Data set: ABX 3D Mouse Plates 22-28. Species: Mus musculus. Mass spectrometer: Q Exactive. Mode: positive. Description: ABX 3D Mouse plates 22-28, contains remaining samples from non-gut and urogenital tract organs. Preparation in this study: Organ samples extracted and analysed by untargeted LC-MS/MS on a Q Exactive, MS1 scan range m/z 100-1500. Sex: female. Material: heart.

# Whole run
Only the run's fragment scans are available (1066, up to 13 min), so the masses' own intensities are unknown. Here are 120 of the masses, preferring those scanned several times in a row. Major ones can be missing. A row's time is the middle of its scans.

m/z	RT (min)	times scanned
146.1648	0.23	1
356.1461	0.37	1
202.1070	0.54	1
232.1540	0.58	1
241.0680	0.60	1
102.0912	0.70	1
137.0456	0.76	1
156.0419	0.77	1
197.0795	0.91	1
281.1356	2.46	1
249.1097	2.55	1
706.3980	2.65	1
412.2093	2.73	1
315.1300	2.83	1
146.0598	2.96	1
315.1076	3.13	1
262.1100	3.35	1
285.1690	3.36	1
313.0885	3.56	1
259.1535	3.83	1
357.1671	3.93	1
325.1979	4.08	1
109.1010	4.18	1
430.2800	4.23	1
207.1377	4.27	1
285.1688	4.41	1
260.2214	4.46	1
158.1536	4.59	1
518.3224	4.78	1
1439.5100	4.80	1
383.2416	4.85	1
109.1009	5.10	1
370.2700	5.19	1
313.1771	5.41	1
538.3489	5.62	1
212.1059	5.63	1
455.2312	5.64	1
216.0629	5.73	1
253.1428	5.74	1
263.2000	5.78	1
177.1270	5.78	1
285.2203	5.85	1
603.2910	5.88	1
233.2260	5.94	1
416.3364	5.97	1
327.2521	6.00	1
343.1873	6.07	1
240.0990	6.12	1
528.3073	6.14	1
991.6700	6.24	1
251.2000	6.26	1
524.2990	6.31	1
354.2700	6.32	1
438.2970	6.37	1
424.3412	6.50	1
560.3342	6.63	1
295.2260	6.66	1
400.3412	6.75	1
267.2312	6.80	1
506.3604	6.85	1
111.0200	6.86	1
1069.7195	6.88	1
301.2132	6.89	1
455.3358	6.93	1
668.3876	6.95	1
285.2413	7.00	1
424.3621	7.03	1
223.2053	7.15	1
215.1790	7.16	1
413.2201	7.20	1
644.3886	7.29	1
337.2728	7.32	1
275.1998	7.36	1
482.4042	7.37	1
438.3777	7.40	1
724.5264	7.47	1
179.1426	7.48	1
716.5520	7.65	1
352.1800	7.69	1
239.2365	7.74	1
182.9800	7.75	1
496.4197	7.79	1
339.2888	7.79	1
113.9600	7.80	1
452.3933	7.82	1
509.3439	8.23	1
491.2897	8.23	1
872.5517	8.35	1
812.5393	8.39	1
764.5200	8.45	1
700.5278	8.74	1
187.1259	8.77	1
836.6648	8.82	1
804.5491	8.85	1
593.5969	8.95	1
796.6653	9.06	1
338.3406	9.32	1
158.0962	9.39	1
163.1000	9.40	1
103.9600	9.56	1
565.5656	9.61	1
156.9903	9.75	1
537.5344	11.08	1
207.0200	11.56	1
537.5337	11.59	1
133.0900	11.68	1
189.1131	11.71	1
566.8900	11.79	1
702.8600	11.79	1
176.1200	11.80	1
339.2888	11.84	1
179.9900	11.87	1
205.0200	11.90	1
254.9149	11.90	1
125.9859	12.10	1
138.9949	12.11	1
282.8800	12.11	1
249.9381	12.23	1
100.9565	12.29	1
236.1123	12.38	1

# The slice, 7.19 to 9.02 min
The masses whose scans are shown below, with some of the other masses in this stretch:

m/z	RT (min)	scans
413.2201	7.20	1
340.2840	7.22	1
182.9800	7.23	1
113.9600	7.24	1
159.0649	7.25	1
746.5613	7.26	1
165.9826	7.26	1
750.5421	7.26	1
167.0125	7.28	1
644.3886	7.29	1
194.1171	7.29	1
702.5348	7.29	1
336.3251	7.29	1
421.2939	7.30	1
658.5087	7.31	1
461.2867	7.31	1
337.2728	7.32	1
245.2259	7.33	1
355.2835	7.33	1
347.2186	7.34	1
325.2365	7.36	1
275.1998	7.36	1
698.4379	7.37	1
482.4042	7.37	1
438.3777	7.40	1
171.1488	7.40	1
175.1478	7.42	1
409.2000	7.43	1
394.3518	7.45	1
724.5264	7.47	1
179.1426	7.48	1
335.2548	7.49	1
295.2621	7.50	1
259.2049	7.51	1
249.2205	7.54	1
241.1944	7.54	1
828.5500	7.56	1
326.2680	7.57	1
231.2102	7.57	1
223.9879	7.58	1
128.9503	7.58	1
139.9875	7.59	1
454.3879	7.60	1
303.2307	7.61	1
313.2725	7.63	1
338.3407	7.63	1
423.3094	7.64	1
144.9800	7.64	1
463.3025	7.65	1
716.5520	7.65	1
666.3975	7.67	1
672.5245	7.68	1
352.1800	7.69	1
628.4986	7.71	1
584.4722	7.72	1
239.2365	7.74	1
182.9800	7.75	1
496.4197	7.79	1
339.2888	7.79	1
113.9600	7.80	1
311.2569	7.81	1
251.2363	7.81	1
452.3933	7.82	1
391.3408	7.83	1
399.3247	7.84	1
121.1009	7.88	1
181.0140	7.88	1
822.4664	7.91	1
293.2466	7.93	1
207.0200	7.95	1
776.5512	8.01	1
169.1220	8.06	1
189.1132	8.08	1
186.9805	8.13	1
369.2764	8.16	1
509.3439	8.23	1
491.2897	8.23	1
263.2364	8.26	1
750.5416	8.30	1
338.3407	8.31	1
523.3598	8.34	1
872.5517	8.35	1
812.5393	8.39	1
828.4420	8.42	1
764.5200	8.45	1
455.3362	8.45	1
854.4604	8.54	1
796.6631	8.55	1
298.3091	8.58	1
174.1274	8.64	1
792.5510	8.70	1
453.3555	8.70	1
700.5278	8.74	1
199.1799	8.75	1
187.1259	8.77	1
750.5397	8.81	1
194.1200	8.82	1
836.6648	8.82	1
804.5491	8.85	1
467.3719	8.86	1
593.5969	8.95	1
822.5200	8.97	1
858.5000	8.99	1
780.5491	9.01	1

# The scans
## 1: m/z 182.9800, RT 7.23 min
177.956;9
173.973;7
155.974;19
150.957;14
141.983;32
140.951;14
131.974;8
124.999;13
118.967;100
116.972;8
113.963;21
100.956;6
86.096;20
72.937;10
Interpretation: Reads as inorganic or metal-containing ion. Confidence 0.80.

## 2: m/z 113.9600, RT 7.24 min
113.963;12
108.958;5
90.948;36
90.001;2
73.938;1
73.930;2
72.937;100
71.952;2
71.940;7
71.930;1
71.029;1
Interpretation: Reads as inorganic or metal-containing ion. Confidence 0.80.

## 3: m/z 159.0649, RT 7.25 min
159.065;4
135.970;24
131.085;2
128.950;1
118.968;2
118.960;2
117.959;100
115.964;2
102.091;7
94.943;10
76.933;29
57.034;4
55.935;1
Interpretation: Reads as inorganic or metal-containing ion. Confidence 0.80.

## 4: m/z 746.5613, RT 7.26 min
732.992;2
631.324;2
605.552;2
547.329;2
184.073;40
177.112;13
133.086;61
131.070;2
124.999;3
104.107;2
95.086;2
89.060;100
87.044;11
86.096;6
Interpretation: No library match. Formula: undetermined. Small ions: 133.086 C6H13O3+, 89.060 C4H9O2+, 87.044 C4H7O2+, 86.096 C5H12N+. Possible markers: 133.086 (polyethylene glycol unit), 89.060 (polyethylene glycol unit).

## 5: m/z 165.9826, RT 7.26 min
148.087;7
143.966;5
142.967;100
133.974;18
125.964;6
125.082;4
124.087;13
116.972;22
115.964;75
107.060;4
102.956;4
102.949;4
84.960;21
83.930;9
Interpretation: Reads as inorganic or metal-containing ion. Confidence 0.80.

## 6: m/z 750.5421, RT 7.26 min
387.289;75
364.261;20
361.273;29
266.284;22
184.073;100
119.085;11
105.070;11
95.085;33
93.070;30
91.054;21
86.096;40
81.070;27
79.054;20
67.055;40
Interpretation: Tentative composition C41H78NNaO7P+. This ion alone may not settle the call. Confidence 0.76.

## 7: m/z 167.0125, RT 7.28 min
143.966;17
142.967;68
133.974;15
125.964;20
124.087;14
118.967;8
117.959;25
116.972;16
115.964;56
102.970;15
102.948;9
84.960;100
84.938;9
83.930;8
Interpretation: Reads as inorganic or metal-containing ion. Confidence 0.80.

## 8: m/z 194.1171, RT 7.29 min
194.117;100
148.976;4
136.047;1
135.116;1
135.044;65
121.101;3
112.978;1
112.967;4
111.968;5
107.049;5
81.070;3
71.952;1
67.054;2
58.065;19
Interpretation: Tentatively (4-carboxyphenyl)methyl-trimethylazanium, C[N+](C)(C)Cc1ccc(C(=O)O)cc1 (C11H16NO2, [M]+). Confidence 0.56.
Candidates for C11H16NO2 [M]+, with the chance of each: (4-carboxyphenyl)methyl-trimethylazanium, C[N+](C)(C)Cc1ccc(C(=O)O)cc1 56% | (3-carboxyphenyl)methyl-trimethylazanium, C[N+](C)(C)Cc1cccc(C(=O)O)c1 6% | other 38%

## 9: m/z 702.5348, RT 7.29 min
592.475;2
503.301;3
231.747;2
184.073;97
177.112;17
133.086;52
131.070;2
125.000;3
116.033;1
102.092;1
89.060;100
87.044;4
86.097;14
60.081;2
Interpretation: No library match. Formula: undetermined. Small ions: 133.086 C6H13O3+, 89.060 C4H9O2+, 86.097 C5H12N+. Possible markers: 133.086 (polyethylene glycol unit), 89.060 (polyethylene glycol unit).

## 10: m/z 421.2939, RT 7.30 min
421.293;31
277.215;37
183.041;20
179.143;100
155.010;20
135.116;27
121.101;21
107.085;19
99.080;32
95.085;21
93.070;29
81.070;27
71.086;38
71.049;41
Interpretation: Tentative composition C25H41O5+.

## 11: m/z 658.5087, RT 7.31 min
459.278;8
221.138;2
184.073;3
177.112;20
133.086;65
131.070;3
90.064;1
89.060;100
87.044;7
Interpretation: Assigned ions: 459.278 C20H43O11+, 177.112 C8H17O4+, 133.086 C6H13O3+, 89.060 C4H9O2+. Likely formula C33H68O11 ([M+NH4]+, ion C33H72NO11+). Confidence 0.78. Likely class: Organooxygen compounds.
Candidates for C33H68O11 [M+NH4]+, with the chance of each: C13-Alcohol-10-ethoxylate, CCCCCCCCCCCCCOCCOCCOCCOCCOCCOCCOCCOCCOCCOCCO 23% | CCCCCCCCCCCC(C)OCCOCCOCCOCCOCCOCCOCCOCCOCCOCCO 20% | CC(C)CCCCCCCCCCOCCOCCOCCOCCOCCOCCOCCOCCOCCOCCO 5% | other 52%

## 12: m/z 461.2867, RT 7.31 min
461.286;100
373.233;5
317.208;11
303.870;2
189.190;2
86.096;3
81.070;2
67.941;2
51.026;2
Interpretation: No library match. Formula: undetermined. Small ions: 86.096 C5H12N+, 81.070 C6H9+. Possible markers: 86.096 (leucine or isoleucine immonium).

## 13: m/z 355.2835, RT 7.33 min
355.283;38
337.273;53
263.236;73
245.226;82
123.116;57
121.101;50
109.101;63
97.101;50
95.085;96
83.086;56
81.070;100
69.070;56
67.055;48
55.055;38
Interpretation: Assigned product ions: 245.226 C18H29+, 95.085 C7H11+, 81.070 C6H9+. Likely formula C21H38O4 ([M+H]+, ion C21H39O4+). Confidence 0.97.

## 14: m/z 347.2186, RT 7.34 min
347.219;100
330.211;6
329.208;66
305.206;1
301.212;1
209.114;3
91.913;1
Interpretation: Likely formula C19H32O4 ([M+Na]+, ion C19H32NaO4+). Confidence 0.81.

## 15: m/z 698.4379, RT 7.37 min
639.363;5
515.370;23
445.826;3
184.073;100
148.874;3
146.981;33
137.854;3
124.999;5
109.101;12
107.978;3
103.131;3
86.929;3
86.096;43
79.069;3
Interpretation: Tentative composition C35H66NNaO9P+. Confidence 0.47.

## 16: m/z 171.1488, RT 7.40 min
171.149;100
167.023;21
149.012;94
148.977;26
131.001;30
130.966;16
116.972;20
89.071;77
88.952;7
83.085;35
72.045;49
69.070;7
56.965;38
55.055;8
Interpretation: Tentative composition C9H19N2O+.

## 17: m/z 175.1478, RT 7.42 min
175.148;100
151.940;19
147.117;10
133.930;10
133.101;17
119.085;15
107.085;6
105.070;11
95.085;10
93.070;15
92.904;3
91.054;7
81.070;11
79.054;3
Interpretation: Composition C13H19+; not identified further. Confidence 1.00.

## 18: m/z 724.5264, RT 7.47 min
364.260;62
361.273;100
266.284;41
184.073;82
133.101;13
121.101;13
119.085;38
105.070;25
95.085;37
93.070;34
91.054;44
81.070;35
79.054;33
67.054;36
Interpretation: Composition C41H75NO7P+; not identified further. Confidence 0.93. Likely class: Glycerophospholipids. A better scan would help confirm this.

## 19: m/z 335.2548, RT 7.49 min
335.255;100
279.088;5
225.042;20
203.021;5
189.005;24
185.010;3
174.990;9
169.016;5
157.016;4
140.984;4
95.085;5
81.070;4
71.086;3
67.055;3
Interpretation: Composition C19H36NaO3+; not identified further. This ion alone may not settle the call.

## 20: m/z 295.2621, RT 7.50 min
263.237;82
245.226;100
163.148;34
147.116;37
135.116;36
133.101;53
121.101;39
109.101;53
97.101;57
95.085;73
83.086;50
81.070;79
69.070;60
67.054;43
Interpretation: Tentatively the lipid FA 18:1;O methyl ester (C19H36O3, [M+H-H2O]+). Confidence 0.66.

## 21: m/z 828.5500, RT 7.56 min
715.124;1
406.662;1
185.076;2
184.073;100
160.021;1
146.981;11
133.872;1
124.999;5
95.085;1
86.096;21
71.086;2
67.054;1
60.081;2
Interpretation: Likely the lipid PC 40:9 (C48H78NO8P, [M+H]+). Confidence 0.87.

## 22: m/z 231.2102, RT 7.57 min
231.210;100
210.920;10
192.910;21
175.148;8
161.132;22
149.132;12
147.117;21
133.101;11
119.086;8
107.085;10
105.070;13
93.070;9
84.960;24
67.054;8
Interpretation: Composition C17H27+; not identified further. Confidence 0.97.

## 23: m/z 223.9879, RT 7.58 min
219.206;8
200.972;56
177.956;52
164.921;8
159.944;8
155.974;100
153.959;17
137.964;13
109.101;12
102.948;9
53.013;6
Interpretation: Reads as inorganic or metal-containing ion. Confidence 0.80.

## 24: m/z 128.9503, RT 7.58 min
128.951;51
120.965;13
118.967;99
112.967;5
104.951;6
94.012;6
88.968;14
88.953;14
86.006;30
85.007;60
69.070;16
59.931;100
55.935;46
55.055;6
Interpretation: Reads as inorganic or metal-containing ion. Confidence 0.80.

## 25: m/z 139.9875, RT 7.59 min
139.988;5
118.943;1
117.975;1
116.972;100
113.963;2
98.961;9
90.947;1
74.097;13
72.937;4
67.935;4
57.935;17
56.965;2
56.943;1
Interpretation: Reads as inorganic or metal-containing ion. A better scan would help confirm this. Confidence 0.78.

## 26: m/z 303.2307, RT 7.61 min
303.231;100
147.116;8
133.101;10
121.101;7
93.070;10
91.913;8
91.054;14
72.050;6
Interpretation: Likely formula C20H30O2 ([M+H]+, ion C20H31O2+). Confidence 0.78.
Candidates for C20H30O2 [M+H]+, with the chance of each: Stenbolone, CC1=CC2(C)C(CCC3C2CCC2(C)C(O)CCC32)CC1=O 40% | other 60%

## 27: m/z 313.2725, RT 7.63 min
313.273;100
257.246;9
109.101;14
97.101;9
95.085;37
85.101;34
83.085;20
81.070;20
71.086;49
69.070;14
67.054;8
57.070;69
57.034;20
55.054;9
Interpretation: Likely the lipid MG 16:0 (C19H38O4, [M+H-H2O]+). Confidence 0.84.

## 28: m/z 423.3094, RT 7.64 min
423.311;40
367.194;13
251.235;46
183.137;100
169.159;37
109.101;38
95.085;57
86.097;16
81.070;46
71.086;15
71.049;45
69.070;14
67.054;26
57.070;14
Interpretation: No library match. Formula: undetermined. Small ions: 169.159 C11H21O+, 109.101 C8H13+, 95.085 C7H11+, 81.070 C6H9+, 71.049 C4H7O+.

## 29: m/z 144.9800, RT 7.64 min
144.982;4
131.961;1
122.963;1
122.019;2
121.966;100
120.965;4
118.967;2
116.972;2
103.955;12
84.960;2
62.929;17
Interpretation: Reads as inorganic or metal-containing ion. Confidence 0.80.

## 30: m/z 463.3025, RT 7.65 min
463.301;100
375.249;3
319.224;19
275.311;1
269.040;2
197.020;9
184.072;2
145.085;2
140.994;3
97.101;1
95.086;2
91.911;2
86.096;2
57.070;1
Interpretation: Tentative composition C25H44NaO6+. A better scan would help confirm this. Confidence 0.70.

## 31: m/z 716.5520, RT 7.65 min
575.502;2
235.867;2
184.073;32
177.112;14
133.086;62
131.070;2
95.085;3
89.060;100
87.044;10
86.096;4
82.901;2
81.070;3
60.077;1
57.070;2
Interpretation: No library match. Formula: undetermined. Small ions: 133.086 C6H13O3+, 89.060 C4H9O2+, 87.044 C4H7O2+. Possible markers: 133.086 (polyethylene glycol unit), 89.060 (polyethylene glycol unit).

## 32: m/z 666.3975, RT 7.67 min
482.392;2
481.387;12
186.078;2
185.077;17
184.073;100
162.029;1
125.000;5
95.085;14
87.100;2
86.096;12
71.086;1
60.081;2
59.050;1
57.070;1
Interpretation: Tentatively the lipid PS 26:1;O (C32H60NO11P, [M+H]+). A better scan would help confirm this. Confidence 0.64.

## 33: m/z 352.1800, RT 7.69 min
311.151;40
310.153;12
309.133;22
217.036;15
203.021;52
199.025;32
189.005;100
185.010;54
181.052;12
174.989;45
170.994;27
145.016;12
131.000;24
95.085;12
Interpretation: Reads as metal adduct ion. Confidence 0.76.

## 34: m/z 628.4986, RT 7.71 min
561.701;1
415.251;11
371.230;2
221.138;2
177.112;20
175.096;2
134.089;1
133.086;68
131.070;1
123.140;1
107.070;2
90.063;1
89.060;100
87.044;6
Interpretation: [M+NH4]+ of C32H66O10; a weak lead is CCCCCCCCCCCCCCOCCOCCOCCOCCOCCOCCOCCOCCOCCO or something close to it. Confidence 0.66. Likely class: Organooxygen compounds.

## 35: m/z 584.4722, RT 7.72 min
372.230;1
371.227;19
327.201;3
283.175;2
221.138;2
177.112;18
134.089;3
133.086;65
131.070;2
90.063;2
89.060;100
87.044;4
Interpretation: Peaks explained: 371.227 C16H35O9+, 177.112 C8H17O4+, 133.086 C6H13O3+, 89.060 C4H9O2+, 87.044 C4H7O2+. [M+NH4]+ of C30H62O9; a weak lead is CCCCCCCCCCCCCCOCCOCCOCCOCCOCCOCCOCCOCCO or something close to it. Confidence 0.60. Likely class: Organooxygen compounds.

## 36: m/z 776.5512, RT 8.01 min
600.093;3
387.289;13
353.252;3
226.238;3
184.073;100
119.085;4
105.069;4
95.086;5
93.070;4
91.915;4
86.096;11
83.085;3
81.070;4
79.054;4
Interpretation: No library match. Formula: undetermined. Small ions: 95.086 C7H11+, 86.096 C5H12N+.

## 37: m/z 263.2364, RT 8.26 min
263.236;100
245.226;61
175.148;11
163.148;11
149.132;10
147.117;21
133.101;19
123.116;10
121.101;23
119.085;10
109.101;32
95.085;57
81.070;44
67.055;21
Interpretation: Composition C18H31O+; not identified further. Confidence 1.00. Likely class: Fatty Acyls.

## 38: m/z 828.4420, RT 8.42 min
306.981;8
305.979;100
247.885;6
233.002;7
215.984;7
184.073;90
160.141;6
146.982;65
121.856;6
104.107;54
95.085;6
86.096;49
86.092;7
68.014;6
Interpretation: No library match. Formula: undetermined. Small ions: 104.107 C5H14NO+, 95.085 C7H11+, 86.096 C5H12N+. Possible markers: 104.107 (choline).

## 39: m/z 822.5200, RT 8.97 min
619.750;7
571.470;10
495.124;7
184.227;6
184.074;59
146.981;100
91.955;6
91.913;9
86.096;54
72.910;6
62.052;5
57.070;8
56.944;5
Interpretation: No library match. Formula: undetermined. Small ions: 86.096 C5H12N+, 57.070 C4H9+.

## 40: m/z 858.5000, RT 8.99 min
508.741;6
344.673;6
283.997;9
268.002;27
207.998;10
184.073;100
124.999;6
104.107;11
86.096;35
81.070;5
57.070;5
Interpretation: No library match. Formula: undetermined. Small ions: 104.107 C5H14NO+, 86.096 C5H12N+, 81.070 C6H9+.

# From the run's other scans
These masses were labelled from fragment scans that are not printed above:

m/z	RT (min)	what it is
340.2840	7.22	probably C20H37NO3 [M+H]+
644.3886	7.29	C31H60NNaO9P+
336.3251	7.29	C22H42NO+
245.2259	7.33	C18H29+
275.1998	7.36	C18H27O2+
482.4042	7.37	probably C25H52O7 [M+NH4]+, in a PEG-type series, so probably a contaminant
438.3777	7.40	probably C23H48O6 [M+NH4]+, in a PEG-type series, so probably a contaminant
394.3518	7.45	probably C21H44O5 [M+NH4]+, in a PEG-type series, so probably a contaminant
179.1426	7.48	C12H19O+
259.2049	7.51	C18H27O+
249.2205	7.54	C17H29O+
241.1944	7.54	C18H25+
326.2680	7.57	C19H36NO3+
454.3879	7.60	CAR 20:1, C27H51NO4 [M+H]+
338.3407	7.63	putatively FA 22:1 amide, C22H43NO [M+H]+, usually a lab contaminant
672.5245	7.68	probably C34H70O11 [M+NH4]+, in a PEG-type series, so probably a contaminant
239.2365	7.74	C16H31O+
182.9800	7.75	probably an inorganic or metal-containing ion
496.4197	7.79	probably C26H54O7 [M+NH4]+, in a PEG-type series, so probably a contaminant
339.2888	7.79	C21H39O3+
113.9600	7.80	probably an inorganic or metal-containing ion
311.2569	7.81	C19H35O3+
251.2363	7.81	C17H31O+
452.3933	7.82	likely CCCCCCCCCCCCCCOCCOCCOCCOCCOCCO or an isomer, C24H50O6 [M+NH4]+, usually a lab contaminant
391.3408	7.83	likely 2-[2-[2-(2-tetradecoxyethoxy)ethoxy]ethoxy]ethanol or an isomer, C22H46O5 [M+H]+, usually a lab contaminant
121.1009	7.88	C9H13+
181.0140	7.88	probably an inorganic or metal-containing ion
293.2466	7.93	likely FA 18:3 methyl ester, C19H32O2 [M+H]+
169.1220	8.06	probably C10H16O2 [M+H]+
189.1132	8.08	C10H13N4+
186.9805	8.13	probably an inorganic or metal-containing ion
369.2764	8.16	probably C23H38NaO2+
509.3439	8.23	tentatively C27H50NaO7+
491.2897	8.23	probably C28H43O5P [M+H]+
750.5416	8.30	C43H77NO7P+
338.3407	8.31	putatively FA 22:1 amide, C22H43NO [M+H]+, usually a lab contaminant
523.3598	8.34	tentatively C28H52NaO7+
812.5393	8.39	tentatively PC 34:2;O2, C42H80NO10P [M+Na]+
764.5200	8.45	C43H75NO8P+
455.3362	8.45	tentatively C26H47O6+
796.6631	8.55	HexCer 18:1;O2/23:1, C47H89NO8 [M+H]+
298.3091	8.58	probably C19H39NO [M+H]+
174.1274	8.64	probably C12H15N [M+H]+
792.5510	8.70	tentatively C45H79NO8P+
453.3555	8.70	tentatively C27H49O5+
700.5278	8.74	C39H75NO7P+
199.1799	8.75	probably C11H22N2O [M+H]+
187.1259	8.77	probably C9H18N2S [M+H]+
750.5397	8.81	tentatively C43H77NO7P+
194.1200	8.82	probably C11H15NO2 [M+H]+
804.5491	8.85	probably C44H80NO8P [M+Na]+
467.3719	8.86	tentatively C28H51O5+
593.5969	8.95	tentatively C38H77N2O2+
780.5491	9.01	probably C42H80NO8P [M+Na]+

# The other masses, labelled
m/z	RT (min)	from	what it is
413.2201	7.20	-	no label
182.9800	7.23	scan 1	probably an inorganic or metal-containing ion
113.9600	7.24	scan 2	probably an inorganic or metal-containing ion
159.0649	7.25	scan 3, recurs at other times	probably an inorganic or metal-containing ion (perhaps background, or a peak's tail)
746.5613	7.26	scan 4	no label
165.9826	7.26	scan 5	probably an inorganic or metal-containing ion
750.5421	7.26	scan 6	tentatively C41H78NNaO7P+
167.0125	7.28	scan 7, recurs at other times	probably an inorganic or metal-containing ion (perhaps background, or a peak's tail)
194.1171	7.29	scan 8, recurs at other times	tentatively (4-carboxyphenyl)methyl-trimethylazanium, C11H16NO2 [M]+, usually a lab contaminant (perhaps background, or a peak's tail)
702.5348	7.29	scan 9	no label
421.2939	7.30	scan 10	tentatively C25H41O5+
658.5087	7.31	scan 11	probably C33H68O11 [M+NH4]+
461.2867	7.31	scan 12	no label
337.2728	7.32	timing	probably [M+H-H2O]+ of the molecule that gives 355.2835 (C21H38O4)
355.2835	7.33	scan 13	probably C21H38O4 [M+H]+
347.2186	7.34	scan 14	probably C19H32O4 [M+Na]+
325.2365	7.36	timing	probably [M+H]+ of the molecule that gives 347.2186 (C19H32O4)
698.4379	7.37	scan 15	tentatively C35H66NNaO9P+
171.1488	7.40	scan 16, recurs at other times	tentatively C9H19N2O+ (perhaps background, or a peak's tail)
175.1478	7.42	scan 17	C13H19+
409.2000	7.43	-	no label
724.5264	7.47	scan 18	probably C41H75NO7P+
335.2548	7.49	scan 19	probably C19H36NaO3+
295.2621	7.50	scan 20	tentatively FA 18:1;O methyl ester, C19H36O3 [M+H-H2O]+
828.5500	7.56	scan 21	likely PC 40:9, C48H78NO8P [M+H]+
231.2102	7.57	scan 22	C17H27+
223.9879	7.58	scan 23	probably an inorganic or metal-containing ion
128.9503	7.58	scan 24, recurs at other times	probably an inorganic or metal-containing ion (perhaps background, or a peak's tail)
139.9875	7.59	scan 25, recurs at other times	probably an inorganic or metal-containing ion (perhaps background, or a peak's tail)
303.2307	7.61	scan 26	probably C20H30O2 [M+H]+
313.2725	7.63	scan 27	likely MG 16:0, C19H38O4 [M+H-H2O]+
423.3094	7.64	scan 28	no label
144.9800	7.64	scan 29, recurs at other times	probably an inorganic or metal-containing ion (perhaps background, or a peak's tail)
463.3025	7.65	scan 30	tentatively C25H44NaO6+
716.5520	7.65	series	likely a PEG-type polymer or detergent, in a series 44.026 Da apart in neutral mass
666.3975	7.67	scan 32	tentatively PS 26:1;O, C32H60NO11P [M+H]+
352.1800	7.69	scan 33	probably a metal adduct ion
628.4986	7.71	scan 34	tentatively CCCCCCCCCCCCCCOCCOCCOCCOCCOCCOCCOCCOCCOCCO or an isomer, C32H66O10 [M+NH4]+, usually a lab contaminant
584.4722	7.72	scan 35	tentatively CCCCCCCCCCCCCCOCCOCCOCCOCCOCCOCCOCCOCCO or an isomer, C30H62O9 [M+NH4]+, usually a lab contaminant
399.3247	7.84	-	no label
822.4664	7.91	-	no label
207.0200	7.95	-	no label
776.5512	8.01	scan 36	no label
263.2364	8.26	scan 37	C18H31O+
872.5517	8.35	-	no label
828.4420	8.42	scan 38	no label
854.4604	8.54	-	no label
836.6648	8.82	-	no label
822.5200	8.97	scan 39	no label
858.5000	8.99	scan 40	no label

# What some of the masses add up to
- At 7.33 min, 2 masses probably come from one molecule, C21H38O4: 355.2835 [M+H]+ and 337.2728 [M+H-H2O]+.
- At 7.34 min, 2 masses probably come from one molecule, C19H32O4: 347.2186 [M+Na]+ and 325.2365 [M+H]+.